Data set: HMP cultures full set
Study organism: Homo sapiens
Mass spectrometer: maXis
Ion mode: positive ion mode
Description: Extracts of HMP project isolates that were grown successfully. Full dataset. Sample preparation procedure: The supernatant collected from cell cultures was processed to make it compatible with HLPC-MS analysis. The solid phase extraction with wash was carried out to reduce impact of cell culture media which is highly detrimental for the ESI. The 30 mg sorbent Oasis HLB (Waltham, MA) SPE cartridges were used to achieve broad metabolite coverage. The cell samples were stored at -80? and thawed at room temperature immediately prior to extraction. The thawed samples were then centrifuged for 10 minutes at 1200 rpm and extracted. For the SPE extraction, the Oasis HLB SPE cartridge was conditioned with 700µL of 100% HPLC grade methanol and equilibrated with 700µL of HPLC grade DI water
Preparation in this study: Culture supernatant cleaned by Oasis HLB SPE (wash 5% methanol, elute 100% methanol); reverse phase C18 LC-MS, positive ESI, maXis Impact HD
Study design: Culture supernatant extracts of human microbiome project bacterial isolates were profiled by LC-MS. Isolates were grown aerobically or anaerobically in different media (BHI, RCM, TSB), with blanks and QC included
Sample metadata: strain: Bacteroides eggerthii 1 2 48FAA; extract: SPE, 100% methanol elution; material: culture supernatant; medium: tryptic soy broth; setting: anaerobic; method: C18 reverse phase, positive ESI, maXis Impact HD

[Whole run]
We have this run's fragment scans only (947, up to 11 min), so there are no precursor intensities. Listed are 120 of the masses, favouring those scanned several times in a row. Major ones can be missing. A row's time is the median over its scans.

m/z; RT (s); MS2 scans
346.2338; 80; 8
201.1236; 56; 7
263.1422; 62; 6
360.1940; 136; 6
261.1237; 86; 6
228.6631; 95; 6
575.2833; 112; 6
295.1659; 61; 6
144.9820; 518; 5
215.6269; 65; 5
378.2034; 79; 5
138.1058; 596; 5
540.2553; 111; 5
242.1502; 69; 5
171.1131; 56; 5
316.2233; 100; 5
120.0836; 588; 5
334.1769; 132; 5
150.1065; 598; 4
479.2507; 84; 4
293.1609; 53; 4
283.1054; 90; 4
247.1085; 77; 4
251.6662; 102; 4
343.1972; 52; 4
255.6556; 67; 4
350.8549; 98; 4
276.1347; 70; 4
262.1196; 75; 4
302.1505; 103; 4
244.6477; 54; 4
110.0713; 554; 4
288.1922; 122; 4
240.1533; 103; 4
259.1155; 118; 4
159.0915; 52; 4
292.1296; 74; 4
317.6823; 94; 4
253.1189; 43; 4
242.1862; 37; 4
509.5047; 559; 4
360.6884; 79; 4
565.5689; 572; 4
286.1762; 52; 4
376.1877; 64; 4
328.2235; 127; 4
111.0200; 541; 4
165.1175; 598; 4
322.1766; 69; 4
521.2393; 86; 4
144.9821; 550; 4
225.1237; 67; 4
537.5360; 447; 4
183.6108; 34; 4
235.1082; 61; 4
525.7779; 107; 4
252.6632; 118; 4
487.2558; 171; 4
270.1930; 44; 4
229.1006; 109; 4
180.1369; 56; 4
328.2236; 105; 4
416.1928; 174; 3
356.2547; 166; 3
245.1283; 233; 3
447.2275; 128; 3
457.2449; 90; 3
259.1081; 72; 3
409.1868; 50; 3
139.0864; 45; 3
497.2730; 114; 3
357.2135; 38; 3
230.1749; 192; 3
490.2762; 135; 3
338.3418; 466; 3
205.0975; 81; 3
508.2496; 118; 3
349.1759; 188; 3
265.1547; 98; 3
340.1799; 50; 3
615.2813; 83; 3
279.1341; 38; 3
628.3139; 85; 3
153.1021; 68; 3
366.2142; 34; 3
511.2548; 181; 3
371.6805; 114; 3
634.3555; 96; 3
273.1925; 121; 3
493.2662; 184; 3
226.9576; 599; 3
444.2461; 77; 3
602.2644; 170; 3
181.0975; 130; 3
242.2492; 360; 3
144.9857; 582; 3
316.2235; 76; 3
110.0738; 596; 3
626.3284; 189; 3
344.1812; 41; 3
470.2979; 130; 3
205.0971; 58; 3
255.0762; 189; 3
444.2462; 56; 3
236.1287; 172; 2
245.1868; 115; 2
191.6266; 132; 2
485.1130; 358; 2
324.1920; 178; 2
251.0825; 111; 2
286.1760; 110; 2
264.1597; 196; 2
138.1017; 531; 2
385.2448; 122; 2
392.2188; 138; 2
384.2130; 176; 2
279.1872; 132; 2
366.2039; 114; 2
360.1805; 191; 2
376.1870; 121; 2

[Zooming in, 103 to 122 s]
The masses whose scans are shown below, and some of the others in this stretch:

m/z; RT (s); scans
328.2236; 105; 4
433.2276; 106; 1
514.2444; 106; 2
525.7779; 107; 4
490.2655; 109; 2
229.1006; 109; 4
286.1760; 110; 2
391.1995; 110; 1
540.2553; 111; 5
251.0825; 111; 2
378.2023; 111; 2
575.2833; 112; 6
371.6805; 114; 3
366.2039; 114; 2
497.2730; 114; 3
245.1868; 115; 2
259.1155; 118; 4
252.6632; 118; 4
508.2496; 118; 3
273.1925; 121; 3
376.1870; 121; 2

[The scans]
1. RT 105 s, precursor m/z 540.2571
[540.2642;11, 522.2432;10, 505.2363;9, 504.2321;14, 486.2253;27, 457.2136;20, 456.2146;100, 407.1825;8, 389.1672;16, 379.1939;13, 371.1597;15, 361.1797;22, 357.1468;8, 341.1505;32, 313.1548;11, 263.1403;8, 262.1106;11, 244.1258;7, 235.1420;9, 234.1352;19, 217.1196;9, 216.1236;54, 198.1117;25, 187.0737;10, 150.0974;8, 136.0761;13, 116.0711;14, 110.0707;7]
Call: Likely formula C25H37N3O10 ([M+H]+, ion C25H38N3O10+). Confidence 0.93.
Annotated peaks:
110.0707 C5H8N3+
116.0711 C5H10NO2+
136.0761 C8H10NO+
198.1117 C10H16NO3+
216.1236 C10H18NO4+
234.1352 C13H18N2O2+•
235.1420 C13H19N2O2+
262.1106 C17H14N2O+•
313.1548 C18H21N2O3+
357.1468 C12H25N2O10+
379.1939 C17H31O9+
456.2146 C24H30N3O6+
457.2136 C21H33N2O9+
486.2253 C25H32N3O7+
504.2321 C25H34N3O8+
522.2432 C25H36N3O9+
Possible structures for C25H37N3O10 [M+H]+ (probability):
CC(C)C(NCC(=O)C(O)C(O)C(O)CO)C(=O)NC(Cc1ccc(O)cc1)C(=O)N1CCCC1C(=O)O (in silico) 0.14
CC(C)C(NC(=O)C(Cc1ccc(O)cc1)NCC(=O)C(O)C(O)C(O)CO)C(=O)N1CCCC1C(=O)O (in silico) 0.03
something else 0.83

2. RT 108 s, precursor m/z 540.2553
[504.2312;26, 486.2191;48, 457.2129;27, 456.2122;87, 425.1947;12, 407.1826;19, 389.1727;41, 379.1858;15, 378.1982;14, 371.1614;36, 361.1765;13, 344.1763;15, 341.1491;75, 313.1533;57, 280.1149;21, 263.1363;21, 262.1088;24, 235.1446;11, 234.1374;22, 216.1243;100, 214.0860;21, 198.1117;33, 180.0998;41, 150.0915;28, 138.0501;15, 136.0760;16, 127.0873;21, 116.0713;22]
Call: Likely formula C25H37N3O10 ([M+H]+, ion C25H38N3O10+). Confidence 0.94.
Annotated peaks:
116.0713 C5H10NO2+
127.0873 C6H11N2O+
136.0760 C8H10NO+
150.0915 C9H12NO+
198.1117 C10H16NO3+
214.0860 C13H12NO2+
216.1243 C13H16N2O+•
234.1374 C13H18N2O2+•
235.1446 C13H19N2O2+
262.1088 C17H14N2O+•
313.1533 C18H21N2O3+
344.1763 C22H22N3O+
379.1858 C19H27N2O6+
389.1727 C23H23N3O3+•
425.1947 C23H27N3O5+•
456.2122 C24H30N3O6+
504.2312 C25H34N3O8+
Possible structures for C25H37N3O10 [M+H]+ (probability):
CC(C)C(NCC(=O)C(O)C(O)C(O)CO)C(=O)NC(Cc1ccc(O)cc1)C(=O)N1CCCC1C(=O)O (in silico) 0.14
CC(C)C(NC(=O)C(Cc1ccc(O)cc1)NCC(=O)C(O)C(O)C(O)CO)C(=O)N1CCCC1C(=O)O (in silico) 0.03
something else 0.83

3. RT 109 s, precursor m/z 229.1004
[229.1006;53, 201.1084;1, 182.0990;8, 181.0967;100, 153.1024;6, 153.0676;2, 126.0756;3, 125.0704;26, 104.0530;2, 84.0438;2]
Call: Tentatively cyclo(methionylpropyl), CSCCC1NC(=O)C2CCCN2C1=O or a related isomer (C10H16N2O2S, [M+H]+). Confidence 0.60.
Annotated peaks:
125.0704 C6H9N2O+
153.1024 C8H13N2O+
181.0967 C9H13N2O2+
229.1006 C10H17N2O2S+ precursor

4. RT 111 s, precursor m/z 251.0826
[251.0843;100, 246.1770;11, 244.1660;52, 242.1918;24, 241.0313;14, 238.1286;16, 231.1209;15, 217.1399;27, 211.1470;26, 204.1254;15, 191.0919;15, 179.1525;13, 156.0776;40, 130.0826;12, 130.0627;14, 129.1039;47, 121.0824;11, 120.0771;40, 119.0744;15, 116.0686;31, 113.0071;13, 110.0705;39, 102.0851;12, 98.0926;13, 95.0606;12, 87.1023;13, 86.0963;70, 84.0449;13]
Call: Appears at about the same time as scan 3, and together they fit one molecule, C10H16N2O2S, as [M+H]+ there and [M+Na]+ here. Going by this scan only: Low-mass fragments fit 95.0606 C5H7N2+, 86.0963 C5H12N+, 84.0449 C4H6NO+. Often a marker: 86.0963 (leucine or isoleucine immonium), 84.0449 (glutamate or glutamine fragment); isomers are possible.

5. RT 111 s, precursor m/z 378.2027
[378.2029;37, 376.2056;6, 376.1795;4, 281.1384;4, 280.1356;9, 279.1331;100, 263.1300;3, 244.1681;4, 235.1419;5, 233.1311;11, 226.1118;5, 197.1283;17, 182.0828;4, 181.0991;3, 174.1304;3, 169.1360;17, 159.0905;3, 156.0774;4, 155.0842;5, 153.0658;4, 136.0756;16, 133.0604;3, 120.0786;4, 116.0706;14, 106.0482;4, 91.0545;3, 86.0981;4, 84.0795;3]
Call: Tentatively Val-Pro-Tyr, CC(C)C(N)C(=O)N1CCCC1C(=O)NC(Cc1ccc(O)cc1)C(=O)O or a related isomer (C19H27N3O5, [M+H]+). Confidence 0.51.
Annotated peaks:
116.0706 C5H10NO2+
136.0756 C8H10NO+
155.0842 C12H11+
197.1283 C10H17N2O2+
233.1311 C18H17+
235.1419 C13H19N2O2+
279.1331 C14H19N2O4+
378.2029 C19H28N3O5+ precursor

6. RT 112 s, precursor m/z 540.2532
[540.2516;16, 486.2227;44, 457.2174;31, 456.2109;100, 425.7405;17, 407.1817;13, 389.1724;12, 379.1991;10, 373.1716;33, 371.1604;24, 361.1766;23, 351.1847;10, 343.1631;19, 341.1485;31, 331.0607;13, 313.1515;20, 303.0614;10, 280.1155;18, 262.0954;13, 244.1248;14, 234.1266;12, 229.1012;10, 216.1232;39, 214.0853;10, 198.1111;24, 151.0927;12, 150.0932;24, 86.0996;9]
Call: Likely formula C25H37N3O10 ([M+H]+, ion C25H38N3O10+). Confidence 0.91.
Annotated peaks:
198.1111 C10H16NO3+
214.0853 C13H12NO2+
216.1232 C10H18NO4+
234.1266 C17H16N+
244.1248 C19H16+•
262.0954 C16H12N3O+
280.1155 C14H18NO5+
341.1485 C16H23NO7+•
343.1631 C19H23N2O4+
373.1716 C17H27NO8+•
379.1991 C23H27N2O3+
407.1817 C20H27N2O7+
456.2109 C24H30N3O6+
457.2174 C21H33N2O9+
486.2227 C25H32N3O7+
540.2516 C25H38N3O10+ precursor
Possible structures for C25H37N3O10 [M+H]+ (probability):
CC(C)C(NCC(=O)C(O)C(O)C(O)CO)C(=O)NC(Cc1ccc(O)cc1)C(=O)N1CCCC1C(=O)O (in silico) 0.14
CC(C)C(NC(=O)C(Cc1ccc(O)cc1)NCC(=O)C(O)C(O)C(O)CO)C(=O)N1CCCC1C(=O)O (in silico) 0.03
something else 0.83

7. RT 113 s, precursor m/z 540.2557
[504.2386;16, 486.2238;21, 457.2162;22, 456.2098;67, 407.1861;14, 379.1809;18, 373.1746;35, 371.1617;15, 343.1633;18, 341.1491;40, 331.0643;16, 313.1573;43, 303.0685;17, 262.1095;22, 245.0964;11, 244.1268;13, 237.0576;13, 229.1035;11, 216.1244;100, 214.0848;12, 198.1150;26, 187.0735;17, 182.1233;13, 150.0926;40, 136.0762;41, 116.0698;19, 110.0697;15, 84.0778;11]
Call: Likely formula C25H37N3O10 ([M+H]+, ion C25H38N3O10+). This scan alone may not settle the call. Confidence 0.90.
Annotated peaks:
116.0698 C5H10NO2+
136.0762 C8H10NO+
198.1150 C13H14N2+•
214.0848 C13H12NO2+
216.1244 C13H16N2O+•
229.1035 C6H17N2O7+
244.1268 C10H18N3O4+
262.1095 C17H14N2O+•
331.0643 C13H15O10+
343.1633 C19H23N2O4+
373.1746 C20H25N2O5+
407.1861 C16H29N3O9+•
456.2098 C24H30N3O6+
486.2238 C25H32N3O7+
Possible structures for C25H37N3O10 [M+H]+ (probability):
CC(C)C(NCC(=O)C(O)C(O)C(O)CO)C(=O)NC(Cc1ccc(O)cc1)C(=O)N1CCCC1C(=O)O (in silico) 0.12
CC(C)C(NC(=O)C(Cc1ccc(O)cc1)NCC(=O)C(O)C(O)C(O)CO)C(=O)N1CCCC1C(=O)O (in silico) 0.03
something else 0.85

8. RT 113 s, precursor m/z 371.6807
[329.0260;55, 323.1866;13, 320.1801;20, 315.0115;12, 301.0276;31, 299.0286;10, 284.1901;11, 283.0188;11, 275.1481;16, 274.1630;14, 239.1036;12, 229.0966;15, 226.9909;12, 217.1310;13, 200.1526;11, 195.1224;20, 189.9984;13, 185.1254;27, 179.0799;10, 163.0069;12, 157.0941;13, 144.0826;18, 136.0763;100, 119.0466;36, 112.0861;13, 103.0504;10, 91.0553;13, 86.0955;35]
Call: Low-mass fragments fit 136.0763 C8H10NO+, 86.0955 C5H12N+. Often a marker: 136.0763 (tyrosine immonium), 86.0955 (leucine or isoleucine immonium); isomers are possible.

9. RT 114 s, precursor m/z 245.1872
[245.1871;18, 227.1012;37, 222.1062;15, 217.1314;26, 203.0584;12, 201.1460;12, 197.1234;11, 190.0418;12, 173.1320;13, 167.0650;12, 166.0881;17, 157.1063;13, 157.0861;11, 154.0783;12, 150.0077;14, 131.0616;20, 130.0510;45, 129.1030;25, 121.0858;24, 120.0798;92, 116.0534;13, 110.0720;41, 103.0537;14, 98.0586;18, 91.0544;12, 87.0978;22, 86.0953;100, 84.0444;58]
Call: Ion formula C12H25N2O3+; adduct and structure open. This scan alone may not settle the call.

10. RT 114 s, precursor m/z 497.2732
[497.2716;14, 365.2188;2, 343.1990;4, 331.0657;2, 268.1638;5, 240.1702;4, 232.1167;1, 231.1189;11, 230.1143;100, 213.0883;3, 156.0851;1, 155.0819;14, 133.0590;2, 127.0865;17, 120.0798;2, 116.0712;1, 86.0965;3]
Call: Tentatively CCC(C)C(NC(=O)C1CCCN1C(=O)CN)C(=O)N1CCCC1C(=O)NC(CC(N)=O)C(=O)O or a related isomer (C22H36N6O7, [M+H]+). Confidence 0.52.
Annotated peaks:
127.0865 C6H11N2O+
155.0819 C7H11N2O2+
268.1638 C13H22N3O3+

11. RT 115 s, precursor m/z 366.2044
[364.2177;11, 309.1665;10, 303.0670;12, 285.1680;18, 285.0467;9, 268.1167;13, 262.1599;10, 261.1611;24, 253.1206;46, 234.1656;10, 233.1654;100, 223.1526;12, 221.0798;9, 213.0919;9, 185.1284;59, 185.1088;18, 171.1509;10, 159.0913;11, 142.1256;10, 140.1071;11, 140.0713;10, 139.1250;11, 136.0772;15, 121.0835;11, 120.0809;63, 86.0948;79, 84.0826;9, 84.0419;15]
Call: Likely formula C18H27N3O5 ([M+H]+, ion C18H28N3O5+). This scan alone may not settle the call. Confidence 0.74.
Annotated peaks:
140.0713 C7H10NO2+
140.1071 C8H14NO+
159.0913 C10H11N2+
185.1284 C9H17N2O2+
221.0798 C12H13O4+
223.1526 C10H23O5+
233.1654 C14H21N2O+
253.1206 C17H17O2+
268.1167 C13H18NO5+
285.1680 C15H25O5+
Possible structures for C18H27N3O5 [M+H]+ (probability):
Leu-Phe-Ser, CC(C)CC(N)C(=O)NC(Cc1ccccc1)C(=O)NC(CO)C(=O)O 0.13
Leu-Ser-Phe, CC(C)CC(N)C(=O)NC(CO)C(=O)NC(Cc1ccccc1)C(=O)O 0.13
Ile-Phe-Ser, CCC(C)C(N)C(=O)NC(Cc1ccccc1)C(=O)NC(CO)C(=O)O 0.09
Phe-Leu-Ser, CC(C)CC(NC(=O)C(N)Cc1ccccc1)C(=O)NC(CO)C(=O)O 0.06
something else 0.59

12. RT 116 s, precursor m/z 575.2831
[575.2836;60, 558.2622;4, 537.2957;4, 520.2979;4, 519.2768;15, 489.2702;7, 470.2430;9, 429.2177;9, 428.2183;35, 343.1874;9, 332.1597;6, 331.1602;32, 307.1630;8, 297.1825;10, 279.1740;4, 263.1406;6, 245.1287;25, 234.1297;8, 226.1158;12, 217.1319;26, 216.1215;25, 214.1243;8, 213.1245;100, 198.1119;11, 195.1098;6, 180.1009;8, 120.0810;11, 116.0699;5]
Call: Tentatively NC(=O)CCC(NC(=O)C1CCCN1C(=O)C1CCCN1C(=O)C(N)Cc1ccccc1)C(=O)NC(CO)C(=O)O or a related isomer (C27H38N6O8, [M+H]+). Confidence 0.70.
Annotated peaks:
116.0699 C5H10NO2+
180.1009 C10H14NO2+
198.1119 C10H16NO3+
213.1245 C13H15N3+•
216.1215 C10H18NO4+
217.1319 C13H17N2O+
245.1287 C14H17N2O2+
279.1740 C20H23O+
331.1602 C13H23N4O6+
332.1597 C17H22N3O4+
428.2183 C23H30N3O5+
489.2702 C25H37N4O6+
519.2768 C26H39N4O7+
575.2836 C27H39N6O8+ precursor

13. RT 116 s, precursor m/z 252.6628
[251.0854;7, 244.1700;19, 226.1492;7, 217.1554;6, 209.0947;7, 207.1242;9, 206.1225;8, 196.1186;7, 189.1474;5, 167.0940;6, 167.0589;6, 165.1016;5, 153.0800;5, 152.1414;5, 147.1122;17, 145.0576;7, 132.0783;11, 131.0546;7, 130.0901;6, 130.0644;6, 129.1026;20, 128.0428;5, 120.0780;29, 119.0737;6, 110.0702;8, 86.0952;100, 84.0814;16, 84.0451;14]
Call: Unknown.

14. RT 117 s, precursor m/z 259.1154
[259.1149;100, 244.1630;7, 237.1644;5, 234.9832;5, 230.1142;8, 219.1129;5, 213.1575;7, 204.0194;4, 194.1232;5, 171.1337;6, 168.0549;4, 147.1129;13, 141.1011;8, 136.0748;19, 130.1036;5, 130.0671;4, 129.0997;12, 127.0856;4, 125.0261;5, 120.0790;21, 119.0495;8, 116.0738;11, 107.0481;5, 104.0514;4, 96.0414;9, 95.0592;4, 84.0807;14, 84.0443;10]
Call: Low-mass fragments fit 84.0807 C5H10N+, 84.0443 C4H6NO+. Often a marker: 84.0807 (lysine or pipecolate immonium), 84.0443 (glutamate or glutamine fragment); isomers are possible.

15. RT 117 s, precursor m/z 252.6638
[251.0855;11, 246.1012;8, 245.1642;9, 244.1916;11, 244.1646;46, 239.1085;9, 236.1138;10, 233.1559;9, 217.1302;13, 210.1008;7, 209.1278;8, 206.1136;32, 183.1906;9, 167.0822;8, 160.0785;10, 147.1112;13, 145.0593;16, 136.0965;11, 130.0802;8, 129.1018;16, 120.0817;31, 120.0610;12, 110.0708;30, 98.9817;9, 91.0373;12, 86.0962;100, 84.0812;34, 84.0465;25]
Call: Unknown.

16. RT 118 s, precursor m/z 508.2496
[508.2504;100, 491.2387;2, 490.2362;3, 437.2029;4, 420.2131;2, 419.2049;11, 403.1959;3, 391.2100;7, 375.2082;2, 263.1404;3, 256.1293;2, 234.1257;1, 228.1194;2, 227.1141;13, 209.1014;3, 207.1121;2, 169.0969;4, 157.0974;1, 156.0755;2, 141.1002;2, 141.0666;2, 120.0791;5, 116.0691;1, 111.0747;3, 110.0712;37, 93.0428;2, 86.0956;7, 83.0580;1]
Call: Likely formula C22H33N7O7 ([M+H]+, ion C22H34N7O7+). Confidence 0.89. Likely class: Polypeptides.
Annotated peaks:
86.0956 C5H12N+
110.0712 C5H8N3+
141.0666 C6H9N2O2+
156.0755 C6H10N3O2+
169.0969 C8H13N2O2+
207.1121 C11H15N2O2+
227.1141 C9H15N4O3+
403.1959 C20H27N4O5+
437.2029 C20H29N4O7+
490.2362 C22H32N7O6+
508.2504 C22H34N7O7+ precursor
Possible structures for C22H33N7O7 [M+H]+ (probability):
CCC(C)C(NC(=O)CNC(=O)C1CCC(=O)N1)C(=O)NC(Cc1cnc[nH]1)C(=O)NC(C)C(=O)O (in silico) 0.21
something else 0.79

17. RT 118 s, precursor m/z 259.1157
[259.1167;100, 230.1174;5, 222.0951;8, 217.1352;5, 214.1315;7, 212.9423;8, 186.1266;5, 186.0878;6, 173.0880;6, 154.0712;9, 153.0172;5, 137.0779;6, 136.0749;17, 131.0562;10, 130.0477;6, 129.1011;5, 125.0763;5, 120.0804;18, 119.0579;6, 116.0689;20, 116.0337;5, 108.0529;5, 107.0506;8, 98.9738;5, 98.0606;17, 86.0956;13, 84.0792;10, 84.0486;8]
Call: Low-mass fragments fit 98.0606 C5H8NO+, 86.0956 C5H12N+. Often a marker: 86.0956 (leucine or isoleucine immonium); isomers are possible.

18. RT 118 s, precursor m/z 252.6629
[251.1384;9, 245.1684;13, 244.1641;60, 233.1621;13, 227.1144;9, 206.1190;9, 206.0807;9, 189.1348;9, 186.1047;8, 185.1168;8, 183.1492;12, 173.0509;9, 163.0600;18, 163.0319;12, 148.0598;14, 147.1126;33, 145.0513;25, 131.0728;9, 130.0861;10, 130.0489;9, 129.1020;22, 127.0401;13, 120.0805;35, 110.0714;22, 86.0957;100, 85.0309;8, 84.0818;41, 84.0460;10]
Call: Unknown.

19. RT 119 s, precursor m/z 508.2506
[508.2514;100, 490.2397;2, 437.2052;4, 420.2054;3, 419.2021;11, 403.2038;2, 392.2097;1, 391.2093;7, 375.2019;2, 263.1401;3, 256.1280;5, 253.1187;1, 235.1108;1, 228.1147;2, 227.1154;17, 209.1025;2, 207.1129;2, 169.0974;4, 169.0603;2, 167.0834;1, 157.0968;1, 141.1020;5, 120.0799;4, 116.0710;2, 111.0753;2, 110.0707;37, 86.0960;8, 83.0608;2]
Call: Likely formula C22H33N7O7 ([M+H]+, ion C22H34N7O7+). Confidence 0.90.
Annotated peaks:
83.0608 C4H7N2+
86.0960 C5H12N+
110.0707 C5H8N3+
116.0710 C5H10NO2+
141.1020 C7H13N2O+
169.0603 C7H9N2O3+
169.0974 C8H13N2O2+
207.1129 C11H15N2O2+
375.2019 C19H27N4O4+
391.2093 C18H27N6O4+
419.2021 C19H27N6O5+
437.2052 C20H29N4O7+
490.2397 C22H32N7O6+
508.2514 C22H34N7O7+ precursor
Possible structures for C22H33N7O7 [M+H]+ (probability):
CC(C)CC(NC(=O)CNC(=O)C1CCC(=O)N1)C(=O)NC(Cc1cnc[nH]1)C(=O)NC(C)C(=O)O (in silico) 0.07
CCC(C)C(NC(=O)CNC(=O)C1CCC(=O)N1)C(=O)NC(Cc1cnc[nH]1)C(=O)NC(C)C(=O)O (in silico) 0.05
something else 0.88

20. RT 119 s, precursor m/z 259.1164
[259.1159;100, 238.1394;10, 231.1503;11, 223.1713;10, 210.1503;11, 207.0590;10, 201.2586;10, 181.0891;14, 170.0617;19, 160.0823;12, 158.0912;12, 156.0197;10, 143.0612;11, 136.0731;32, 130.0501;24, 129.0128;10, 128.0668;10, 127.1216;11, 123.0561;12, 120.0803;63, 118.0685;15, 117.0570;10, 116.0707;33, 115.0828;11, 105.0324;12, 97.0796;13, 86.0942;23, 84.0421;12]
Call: Low-mass fragments fit 127.1216 C7H15N2+, 116.0707 C5H10NO2+.

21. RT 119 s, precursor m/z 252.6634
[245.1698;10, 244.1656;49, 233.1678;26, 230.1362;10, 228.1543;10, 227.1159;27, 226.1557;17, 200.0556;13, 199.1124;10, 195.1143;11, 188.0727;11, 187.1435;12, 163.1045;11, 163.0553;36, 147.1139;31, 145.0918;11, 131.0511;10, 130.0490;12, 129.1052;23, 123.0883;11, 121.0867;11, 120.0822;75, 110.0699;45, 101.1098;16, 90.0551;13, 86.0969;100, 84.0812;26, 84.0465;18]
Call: Not annotated.

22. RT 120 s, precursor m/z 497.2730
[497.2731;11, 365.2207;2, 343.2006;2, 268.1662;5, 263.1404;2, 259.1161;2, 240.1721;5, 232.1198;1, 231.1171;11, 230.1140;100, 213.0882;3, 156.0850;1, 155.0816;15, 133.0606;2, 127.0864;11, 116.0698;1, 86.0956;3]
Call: Tentatively CCC(C)C(NC(=O)C1CCCN1C(=O)CN)C(=O)N1CCCC1C(=O)NC(CC(N)=O)C(=O)O or a related isomer (C22H36N6O7, [M+H]+). Confidence 0.52.
Annotated peaks:
127.0864 C6H11N2O+
155.0816 C7H11N2O2+
497.2731 C22H37N6O7+ precursor

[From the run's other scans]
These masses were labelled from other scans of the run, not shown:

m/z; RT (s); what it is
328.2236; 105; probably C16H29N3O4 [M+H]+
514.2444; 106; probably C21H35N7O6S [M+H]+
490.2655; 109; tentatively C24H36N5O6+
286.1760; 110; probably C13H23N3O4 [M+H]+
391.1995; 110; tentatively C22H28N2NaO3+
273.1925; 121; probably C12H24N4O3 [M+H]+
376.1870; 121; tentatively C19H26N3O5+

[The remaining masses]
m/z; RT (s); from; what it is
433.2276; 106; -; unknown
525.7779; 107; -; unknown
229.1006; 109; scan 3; tentatively cyclo(methionylpropyl) or an isomer, C10H16N2O2S [M+H]+
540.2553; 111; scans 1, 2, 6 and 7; probably C25H37N3O10 [M+H]+
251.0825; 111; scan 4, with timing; probably [M+Na]+ of the molecule that gives 229.1006 (tentatively cyclo(methionylpropyl) or an isomer)
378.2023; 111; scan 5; tentatively Val-Pro-Tyr or an isomer, C19H27N3O5 [M+H]+
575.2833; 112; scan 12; tentatively NC(=O)CCC(NC(=O)C1CCCN1C(=O)C1CCCN1C(=O)C(N)Cc1ccccc1)C(=O)NC(CO)C(=O)O or an isomer, C27H38N6O8 [M+H]+
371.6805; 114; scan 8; unknown
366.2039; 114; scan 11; probably C18H27N3O5 [M+H]+
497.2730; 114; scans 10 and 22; tentatively CCC(C)C(NC(=O)C1CCCN1C(=O)CN)C(=O)N1CCCC1C(=O)NC(CC(N)=O)C(=O)O or an isomer, C22H36N6O7 [M+H]+
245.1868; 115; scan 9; probably C12H25N2O3+
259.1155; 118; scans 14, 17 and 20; unknown
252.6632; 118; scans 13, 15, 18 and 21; unknown
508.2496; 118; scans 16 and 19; probably C22H33N7O7 [M+H]+

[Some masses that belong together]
- At 109 s, 2 masses probably come from one molecule, tentatively cyclo(methionylpropyl) or an isomer (C10H16N2O2S): 229.1006 [M+H]+ and 251.0825 [M+Na]+.